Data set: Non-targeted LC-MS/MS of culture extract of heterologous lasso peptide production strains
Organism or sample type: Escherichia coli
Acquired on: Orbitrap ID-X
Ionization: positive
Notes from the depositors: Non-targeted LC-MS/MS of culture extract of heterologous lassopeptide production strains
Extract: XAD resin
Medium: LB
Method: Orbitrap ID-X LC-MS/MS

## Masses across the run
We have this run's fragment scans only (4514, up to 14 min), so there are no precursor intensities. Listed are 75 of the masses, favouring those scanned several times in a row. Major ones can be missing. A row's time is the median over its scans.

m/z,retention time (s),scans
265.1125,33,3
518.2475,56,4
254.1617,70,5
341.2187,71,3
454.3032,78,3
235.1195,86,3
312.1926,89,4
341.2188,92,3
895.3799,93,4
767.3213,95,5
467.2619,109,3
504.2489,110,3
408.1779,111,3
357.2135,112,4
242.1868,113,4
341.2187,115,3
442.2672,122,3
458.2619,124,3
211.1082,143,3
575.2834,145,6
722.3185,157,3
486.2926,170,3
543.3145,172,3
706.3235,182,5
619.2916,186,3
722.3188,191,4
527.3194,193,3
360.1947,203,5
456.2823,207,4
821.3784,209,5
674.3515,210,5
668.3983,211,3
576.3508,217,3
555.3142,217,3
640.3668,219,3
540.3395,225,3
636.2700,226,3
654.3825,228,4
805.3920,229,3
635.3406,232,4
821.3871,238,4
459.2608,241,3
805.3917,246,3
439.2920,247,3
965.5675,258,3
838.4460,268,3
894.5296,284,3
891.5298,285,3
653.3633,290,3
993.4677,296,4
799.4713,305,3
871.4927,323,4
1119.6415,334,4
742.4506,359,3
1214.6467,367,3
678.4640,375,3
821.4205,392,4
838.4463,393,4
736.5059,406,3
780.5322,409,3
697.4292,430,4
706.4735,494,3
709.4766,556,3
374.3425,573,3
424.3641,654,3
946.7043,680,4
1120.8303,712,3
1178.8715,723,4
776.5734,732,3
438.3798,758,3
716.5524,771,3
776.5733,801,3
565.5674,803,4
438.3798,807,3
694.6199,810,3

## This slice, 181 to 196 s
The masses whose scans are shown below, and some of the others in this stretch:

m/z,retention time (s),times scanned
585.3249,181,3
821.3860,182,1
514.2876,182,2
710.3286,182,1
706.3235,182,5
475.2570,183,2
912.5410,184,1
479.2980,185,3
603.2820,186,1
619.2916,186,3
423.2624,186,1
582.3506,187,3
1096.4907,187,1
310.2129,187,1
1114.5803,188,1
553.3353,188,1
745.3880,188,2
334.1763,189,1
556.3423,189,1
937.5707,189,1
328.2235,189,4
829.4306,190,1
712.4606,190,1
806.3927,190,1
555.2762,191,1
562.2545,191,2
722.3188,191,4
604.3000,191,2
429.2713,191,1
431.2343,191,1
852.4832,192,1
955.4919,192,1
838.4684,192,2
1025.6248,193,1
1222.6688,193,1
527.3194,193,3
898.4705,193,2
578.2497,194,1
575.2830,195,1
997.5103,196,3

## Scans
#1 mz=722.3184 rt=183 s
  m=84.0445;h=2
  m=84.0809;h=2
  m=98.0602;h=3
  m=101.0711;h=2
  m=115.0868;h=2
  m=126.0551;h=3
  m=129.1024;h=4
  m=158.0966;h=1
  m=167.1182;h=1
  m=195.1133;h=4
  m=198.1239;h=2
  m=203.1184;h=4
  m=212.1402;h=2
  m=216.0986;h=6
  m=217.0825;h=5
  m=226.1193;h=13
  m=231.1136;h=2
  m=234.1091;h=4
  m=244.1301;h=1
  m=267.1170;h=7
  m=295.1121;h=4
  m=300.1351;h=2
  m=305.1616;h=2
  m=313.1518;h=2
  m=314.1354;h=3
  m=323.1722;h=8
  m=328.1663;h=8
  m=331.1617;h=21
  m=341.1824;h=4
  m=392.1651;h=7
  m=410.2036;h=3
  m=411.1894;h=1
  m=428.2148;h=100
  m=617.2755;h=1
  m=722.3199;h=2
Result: Best ion formula, uncertain: C32H48N7O10S+.
Chance of each structure for C32H47N7O10S [M+H]+:
CS(=O)CCC(N)C(=O)NC(Cc1ccccc1)C(=O)N1CCCC1C(=O)N1CCCC1C(=O)NC(CCC(N)=O)C(=O)NC(CO)C(=O)O (in silico) (0.10)
not listed (0.90)
Fragment ions:
129.1024 = C6H13N2O+
203.1184 = C12H15N2O+
226.1193 = C10H16N3O3+
323.1722 = C15H23N4O4+
331.1617 = C13H23N4O6+
428.2148 = C18H30N5O7+
722.3199 = precursor

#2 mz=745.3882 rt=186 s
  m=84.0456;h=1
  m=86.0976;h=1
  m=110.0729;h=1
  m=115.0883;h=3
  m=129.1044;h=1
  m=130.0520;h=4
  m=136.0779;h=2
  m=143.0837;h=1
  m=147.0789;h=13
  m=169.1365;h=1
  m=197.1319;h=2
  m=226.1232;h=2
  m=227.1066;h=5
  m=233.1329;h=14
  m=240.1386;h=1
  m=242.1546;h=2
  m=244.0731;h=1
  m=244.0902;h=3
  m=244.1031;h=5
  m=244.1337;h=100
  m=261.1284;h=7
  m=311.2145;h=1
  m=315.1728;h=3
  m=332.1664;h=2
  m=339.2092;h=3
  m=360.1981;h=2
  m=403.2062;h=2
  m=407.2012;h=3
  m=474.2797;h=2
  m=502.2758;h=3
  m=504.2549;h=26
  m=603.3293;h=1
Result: Best ion formula, uncertain: C35H53N8O10+.
Fragment ions:
147.0789 = C8H9N3+•
227.1066 = C15H15O2+
233.1329 = C18H17+
244.1031 = C7H18NO8+
244.1337 = C15H18NO2+
261.1284 = C19H17O+

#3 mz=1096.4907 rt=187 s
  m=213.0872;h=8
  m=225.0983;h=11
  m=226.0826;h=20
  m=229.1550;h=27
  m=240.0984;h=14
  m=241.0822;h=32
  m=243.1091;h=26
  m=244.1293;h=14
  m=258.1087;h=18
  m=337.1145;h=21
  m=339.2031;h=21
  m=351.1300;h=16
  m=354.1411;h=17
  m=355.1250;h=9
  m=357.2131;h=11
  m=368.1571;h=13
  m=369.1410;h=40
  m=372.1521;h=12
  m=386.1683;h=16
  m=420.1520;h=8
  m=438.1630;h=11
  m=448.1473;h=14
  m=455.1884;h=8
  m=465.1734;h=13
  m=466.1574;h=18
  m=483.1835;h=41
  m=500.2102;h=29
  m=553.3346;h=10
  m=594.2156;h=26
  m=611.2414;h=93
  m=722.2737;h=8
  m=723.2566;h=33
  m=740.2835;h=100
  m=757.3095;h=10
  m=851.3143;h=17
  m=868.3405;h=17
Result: Unknown.

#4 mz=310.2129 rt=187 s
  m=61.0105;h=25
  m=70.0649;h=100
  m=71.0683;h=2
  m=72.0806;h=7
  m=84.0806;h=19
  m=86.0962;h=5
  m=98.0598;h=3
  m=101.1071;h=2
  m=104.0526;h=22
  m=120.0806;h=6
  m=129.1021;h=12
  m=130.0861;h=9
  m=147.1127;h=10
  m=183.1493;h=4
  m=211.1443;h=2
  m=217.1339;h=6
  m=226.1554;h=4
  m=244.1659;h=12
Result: Best ion formula, uncertain: C16H28N3O3+. This ion alone may not settle the call.
Fragment ions:
70.0649 = C4H8N+
72.0806 = C4H10N+
84.0806 = C5H10N+
86.0962 = C5H12N+
120.0806 = C8H10N+
129.1021 = C6H13N2O+
130.0861 = C6H12NO2+
147.1127 = C6H15N2O2+
183.1493 = C10H19N2O+
217.1339 = C13H17N2O+
244.1659 = C11H22N3O3+ (C5H6 lost)

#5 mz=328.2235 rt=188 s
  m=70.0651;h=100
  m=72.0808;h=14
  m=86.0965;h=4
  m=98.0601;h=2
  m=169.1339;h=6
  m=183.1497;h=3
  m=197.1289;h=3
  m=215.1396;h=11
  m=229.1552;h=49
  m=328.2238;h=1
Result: [M+H]+ of C16H29N3O4; a weak lead is Diprotin B, CC(C)CC(NC(=O)C1CCCN1C(=O)C(N)C(C)C)C(=O)O or something close to it.
Chance of each structure for C16H29N3O4 [M+H]+:
Diprotin B, CC(C)CC(NC(=O)C1CCCN1C(=O)C(N)C(C)C)C(=O)O (0.30)
CCC(C)C(NC(=O)C1CCCN1C(=O)C(N)C(C)C)C(=O)O (0.11)
not listed (0.59)
Fragment ions:
70.0651 = C4H8N+
72.0808 = C4H10N+
169.1339 = C9H17N2O+
215.1396 = C10H19N2O3+
229.1552 = C11H21N2O3+ (C5H9NO lost)
328.2238 = precursor

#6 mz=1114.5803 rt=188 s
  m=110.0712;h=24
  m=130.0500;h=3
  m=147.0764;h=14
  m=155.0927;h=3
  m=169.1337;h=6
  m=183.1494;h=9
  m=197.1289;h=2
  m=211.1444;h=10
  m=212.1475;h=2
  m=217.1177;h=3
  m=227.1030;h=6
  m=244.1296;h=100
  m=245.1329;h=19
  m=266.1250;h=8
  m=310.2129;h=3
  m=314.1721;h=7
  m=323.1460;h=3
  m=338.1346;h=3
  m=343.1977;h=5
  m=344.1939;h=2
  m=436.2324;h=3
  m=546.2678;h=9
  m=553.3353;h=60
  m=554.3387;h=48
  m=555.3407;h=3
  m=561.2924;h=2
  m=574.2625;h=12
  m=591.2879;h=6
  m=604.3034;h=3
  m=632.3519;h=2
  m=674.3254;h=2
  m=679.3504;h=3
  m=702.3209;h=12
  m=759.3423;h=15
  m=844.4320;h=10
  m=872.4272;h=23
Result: Small ions: 169.1337 C9H17N2O+, 147.0764 C5H11N2O3+, 110.0712 C5H8N3+. Commonly read as 110.0712 (histidine immonium), though other structures fit.

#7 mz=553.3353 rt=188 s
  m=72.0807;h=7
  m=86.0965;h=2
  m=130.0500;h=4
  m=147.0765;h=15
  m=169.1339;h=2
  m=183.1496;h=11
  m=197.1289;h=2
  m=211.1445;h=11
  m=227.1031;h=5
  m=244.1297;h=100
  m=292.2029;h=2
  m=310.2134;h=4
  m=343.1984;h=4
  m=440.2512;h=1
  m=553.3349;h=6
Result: [M+H]+ of C26H44N6O7; a weak lead is CC(C)CC(N)C(=O)N1CCCC1C(=O)NC(C(=O)N1CCCC1C(=O)NC(CCC(N)=O)C(=O)O)C(C)C or something close to it.
Fragment ions:
72.0807 = C4H10N+
147.0765 = C5H11N2O3+
183.1496 = C10H19N2O+
211.1445 = C11H19N2O2+
244.1297 = C10H18N3O4+
553.3349 = precursor

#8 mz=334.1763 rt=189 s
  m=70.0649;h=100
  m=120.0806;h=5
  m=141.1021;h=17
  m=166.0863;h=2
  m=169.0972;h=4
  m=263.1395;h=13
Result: [M+H]+ of C17H23N3O4; probably Ala-Pro-Phe, CC(N)C(=O)N1CCCC1C(=O)NC(Cc1ccccc1)C(=O)O or a near isomer. Class: Polypeptides.
Fragment ions:
70.0649 = C4H8N+
120.0806 = C8H10N+
141.1021 = C7H13N2O+
263.1395 = C14H19N2O3+ (C3H5NO lost)

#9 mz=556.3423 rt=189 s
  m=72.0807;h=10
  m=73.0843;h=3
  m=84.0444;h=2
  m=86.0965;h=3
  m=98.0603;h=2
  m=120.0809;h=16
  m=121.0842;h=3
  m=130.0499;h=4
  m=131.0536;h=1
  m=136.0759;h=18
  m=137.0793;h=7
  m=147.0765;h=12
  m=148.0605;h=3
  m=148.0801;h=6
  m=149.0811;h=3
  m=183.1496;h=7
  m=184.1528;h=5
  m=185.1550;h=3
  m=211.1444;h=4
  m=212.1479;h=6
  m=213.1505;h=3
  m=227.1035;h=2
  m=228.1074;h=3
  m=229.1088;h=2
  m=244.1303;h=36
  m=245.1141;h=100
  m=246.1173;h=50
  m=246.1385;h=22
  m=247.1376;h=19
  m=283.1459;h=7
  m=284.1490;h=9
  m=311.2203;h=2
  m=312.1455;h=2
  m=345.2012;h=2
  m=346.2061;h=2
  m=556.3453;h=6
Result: Small ions: 147.0765 C5H11N2O3+, 136.0759 C8H10NO+, 120.0809 C8H10N+, 72.0807 C4H10N+. Commonly read as 136.0759 (tyrosine immonium), 120.0809 (phenylalanine immonium), though other structures fit.

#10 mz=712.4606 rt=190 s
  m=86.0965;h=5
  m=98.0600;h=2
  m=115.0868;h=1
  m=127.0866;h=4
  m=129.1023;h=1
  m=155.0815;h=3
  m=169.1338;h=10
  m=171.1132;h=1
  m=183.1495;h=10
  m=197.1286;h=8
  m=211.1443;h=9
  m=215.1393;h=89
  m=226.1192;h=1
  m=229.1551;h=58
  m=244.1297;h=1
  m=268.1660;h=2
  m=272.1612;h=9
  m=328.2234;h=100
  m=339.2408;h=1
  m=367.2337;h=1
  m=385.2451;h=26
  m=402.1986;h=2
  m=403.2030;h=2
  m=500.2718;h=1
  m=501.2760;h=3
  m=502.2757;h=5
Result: C34H62N7O9+; most likely C34H61N7O9 as [M+H]+. No structure assigned.
Fragment ions:
86.0965 = C5H12N+
169.1338 = C9H17N2O+
183.1495 = C10H19N2O+
197.1286 = C10H17N2O2+
211.1443 = C11H19N2O2+
215.1393 = C10H19N2O3+
229.1551 = C11H21N2O3+
502.2757 = C23H40N3O9+

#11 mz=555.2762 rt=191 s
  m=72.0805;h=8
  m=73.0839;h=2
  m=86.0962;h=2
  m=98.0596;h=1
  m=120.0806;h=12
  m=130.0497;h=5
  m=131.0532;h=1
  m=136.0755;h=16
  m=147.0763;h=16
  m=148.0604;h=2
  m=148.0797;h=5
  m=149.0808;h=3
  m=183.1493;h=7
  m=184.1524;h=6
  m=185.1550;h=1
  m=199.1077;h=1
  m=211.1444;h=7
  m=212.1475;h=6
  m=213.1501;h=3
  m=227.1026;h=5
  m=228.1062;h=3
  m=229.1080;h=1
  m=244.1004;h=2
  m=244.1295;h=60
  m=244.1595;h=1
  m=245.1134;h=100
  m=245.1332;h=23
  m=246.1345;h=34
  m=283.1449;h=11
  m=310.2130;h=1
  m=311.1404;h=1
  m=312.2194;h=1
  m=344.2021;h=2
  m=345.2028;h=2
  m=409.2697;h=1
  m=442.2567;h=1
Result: Composition C24H39N6O9+; not identified further. Class: Polypeptides. A better scan would help confirm this.
Fragment ions:
72.0805 = C4H10N+
120.0806 = C8H10N+
130.0497 = C5H8NO3+
136.0755 = C8H10NO+
147.0763 = C5H11N2O3+
183.1493 = C10H19N2O+
211.1444 = C11H19N2O2+
227.1026 = C10H15N2O4+
244.1295 = C10H18N3O4+
245.1134 = C10H17N2O5+
283.1449 = C17H19N2O2+

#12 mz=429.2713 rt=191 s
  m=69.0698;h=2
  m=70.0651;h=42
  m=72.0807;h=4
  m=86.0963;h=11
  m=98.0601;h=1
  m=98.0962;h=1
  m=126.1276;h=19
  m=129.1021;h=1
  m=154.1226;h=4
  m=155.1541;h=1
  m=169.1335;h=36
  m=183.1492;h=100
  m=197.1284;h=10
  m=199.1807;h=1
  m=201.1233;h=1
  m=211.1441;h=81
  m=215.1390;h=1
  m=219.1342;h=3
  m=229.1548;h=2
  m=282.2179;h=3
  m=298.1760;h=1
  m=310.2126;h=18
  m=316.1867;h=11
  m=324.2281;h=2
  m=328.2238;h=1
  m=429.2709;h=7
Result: C20H37N4O6+; most likely C20H36N4O6 as [M+H]+. No structure assigned. Class: Polypeptides. A better scan would help confirm this.
Chance of each structure for C20H36N4O6 [M+H]+:
CCC(C)C(NC(=O)C1CCCN1C(=O)C(N)C(C)C)C(=O)NC(C(=O)O)C(C)O (in silico) (0.07)
CC(C)CC(NC(=O)C1CCCN1C(=O)C(N)C(C)C)C(=O)NC(C(=O)O)C(C)O (in silico) (0.04)
not listed (0.89)
Fragment ions:
70.0651 = C4H8N+
86.0963 = C5H12N+
126.1276 = C8H16N+
154.1226 = C9H16NO+
169.1335 = C9H17N2O+
183.1492 = C10H19N2O+
197.1284 = C10H17N2O2+
211.1441 = C11H19N2O2+
310.2126 = C16H28N3O3+
316.1867 = C14H26N3O5+
429.2709 = precursor

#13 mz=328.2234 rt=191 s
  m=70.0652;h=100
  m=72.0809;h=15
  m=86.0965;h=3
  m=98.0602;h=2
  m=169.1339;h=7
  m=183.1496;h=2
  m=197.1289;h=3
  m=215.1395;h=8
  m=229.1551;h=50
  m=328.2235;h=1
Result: [M+H]+ of C16H29N3O4; a weak lead is Diprotin B, CC(C)CC(NC(=O)C1CCCN1C(=O)C(N)C(C)C)C(=O)O or something close to it.
Chance of each structure for C16H29N3O4 [M+H]+:
Diprotin B, CC(C)CC(NC(=O)C1CCCN1C(=O)C(N)C(C)C)C(=O)O (0.30)
CCC(C)C(NC(=O)C1CCCN1C(=O)C(N)C(C)C)C(=O)O (0.11)
not listed (0.59)
Fragment ions:
70.0652 = C4H8N+
72.0809 = C4H10N+
169.1339 = C9H17N2O+
215.1395 = C10H19N2O3+
229.1551 = C11H21N2O3+ (C5H9NO lost)
328.2235 = precursor

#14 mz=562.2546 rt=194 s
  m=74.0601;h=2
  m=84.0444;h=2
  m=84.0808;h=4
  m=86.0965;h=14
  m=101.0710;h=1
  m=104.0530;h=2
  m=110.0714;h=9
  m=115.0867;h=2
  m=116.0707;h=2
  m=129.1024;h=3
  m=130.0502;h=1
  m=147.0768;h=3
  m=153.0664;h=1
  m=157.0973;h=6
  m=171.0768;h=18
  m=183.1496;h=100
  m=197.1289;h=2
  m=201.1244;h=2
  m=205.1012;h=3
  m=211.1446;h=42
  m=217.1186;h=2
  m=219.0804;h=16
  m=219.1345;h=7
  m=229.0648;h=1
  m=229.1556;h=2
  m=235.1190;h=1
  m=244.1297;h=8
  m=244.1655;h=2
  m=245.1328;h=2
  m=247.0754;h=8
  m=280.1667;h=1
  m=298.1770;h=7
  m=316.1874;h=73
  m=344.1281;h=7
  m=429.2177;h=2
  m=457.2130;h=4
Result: C23H40N5O9S+; most likely C23H39N5O9S as [M+H]+. No structure assigned. Class: Polypeptides.
Chance of each structure for C23H39N5O9S [M+H]+:
CCC(C)C(NC(=O)C1CCCN1C(=O)C(CCSC)NC(=O)C(N)CC(=O)O)C(=O)NC(CO)C(=O)O (in silico) (0.11)
CSCCC(NC(=O)C(N)CC(=O)O)C(=O)N1CCCC1C(=O)NC(CC(C)C)C(=O)NC(CO)C(=O)O (in silico) (0.06)
not listed (0.83)
Fragment ions:
86.0965 = C5H12N+
110.0714 = C5H8N3+
157.0973 = C7H13N2O2+
171.0768 = C7H11N2O3+
183.1496 = C10H19N2O+
211.1446 = C11H19N2O2+
219.1345 = C9H19N2O4+
244.1297 = C10H18N3O4+
298.1770 = C14H24N3O4+
316.1874 = C14H26N3O5+
344.1281 = C14H22N3O5S+

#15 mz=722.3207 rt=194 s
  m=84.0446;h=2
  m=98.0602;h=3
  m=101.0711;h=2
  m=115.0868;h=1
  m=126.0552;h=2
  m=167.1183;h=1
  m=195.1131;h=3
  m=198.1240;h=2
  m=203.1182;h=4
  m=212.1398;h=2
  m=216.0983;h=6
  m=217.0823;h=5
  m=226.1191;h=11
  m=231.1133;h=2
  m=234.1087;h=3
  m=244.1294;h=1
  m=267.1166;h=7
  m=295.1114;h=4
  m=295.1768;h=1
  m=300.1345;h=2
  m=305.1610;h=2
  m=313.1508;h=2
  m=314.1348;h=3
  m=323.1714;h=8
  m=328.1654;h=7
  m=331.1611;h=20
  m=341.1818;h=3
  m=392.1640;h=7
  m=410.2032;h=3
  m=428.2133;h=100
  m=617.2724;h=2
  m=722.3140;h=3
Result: Best ion formula, uncertain: C32H48N7O10S+.
Chance of each structure for C32H47N7O10S [M+H]+:
CS(=O)CCC(N)C(=O)NC(Cc1ccccc1)C(=O)N1CCCC1C(=O)N1CCCC1C(=O)NC(CCC(N)=O)C(=O)NC(CO)C(=O)O (in silico) (0.10)
not listed (0.90)
Fragment ions:
216.0983 = C8H14N3O4+
217.0823 = C8H13N2O5+
226.1191 = C10H16N3O3+
722.3140 = precursor

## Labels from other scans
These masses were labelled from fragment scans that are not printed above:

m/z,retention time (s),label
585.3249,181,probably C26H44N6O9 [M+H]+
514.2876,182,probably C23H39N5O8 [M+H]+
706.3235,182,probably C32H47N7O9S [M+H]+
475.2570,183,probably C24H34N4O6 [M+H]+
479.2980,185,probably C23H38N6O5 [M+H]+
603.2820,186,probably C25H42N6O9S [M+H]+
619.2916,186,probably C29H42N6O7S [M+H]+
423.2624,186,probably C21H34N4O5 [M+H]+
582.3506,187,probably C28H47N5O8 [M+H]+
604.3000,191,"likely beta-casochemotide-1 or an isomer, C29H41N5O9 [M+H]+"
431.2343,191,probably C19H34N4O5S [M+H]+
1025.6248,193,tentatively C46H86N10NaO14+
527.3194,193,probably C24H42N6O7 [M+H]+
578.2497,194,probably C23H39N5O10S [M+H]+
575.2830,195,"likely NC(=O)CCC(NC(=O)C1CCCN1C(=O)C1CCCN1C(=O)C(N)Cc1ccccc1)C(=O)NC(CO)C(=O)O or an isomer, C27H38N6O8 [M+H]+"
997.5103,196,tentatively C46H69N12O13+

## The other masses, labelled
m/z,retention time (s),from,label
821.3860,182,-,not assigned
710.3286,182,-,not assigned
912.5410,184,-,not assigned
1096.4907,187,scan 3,not assigned
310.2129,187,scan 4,tentatively C16H28N3O3+
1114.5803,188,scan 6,not assigned
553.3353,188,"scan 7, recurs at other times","tentatively CC(C)CC(N)C(=O)N1CCCC1C(=O)NC(C(=O)N1CCCC1C(=O)NC(CCC(N)=O)C(=O)O)C(C)C or an isomer, C26H44N6O7 [M+H]+ (perhaps background, or a peak's tail)"
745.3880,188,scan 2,tentatively C35H53N8O10+
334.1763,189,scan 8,"likely Ala-Pro-Phe or an isomer, C17H23N3O4 [M+H]+"
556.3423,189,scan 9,not assigned
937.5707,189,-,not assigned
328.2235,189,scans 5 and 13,"tentatively Diprotin B or an isomer, C16H29N3O4 [M+H]+"
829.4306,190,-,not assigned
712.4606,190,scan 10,probably C34H61N7O9 [M+H]+
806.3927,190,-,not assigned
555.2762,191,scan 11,probably C24H39N6O9+
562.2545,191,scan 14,probably C23H39N5O9S [M+H]+
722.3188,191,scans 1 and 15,tentatively C32H48N7O10S+
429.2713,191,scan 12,probably C20H36N4O6 [M+H]+
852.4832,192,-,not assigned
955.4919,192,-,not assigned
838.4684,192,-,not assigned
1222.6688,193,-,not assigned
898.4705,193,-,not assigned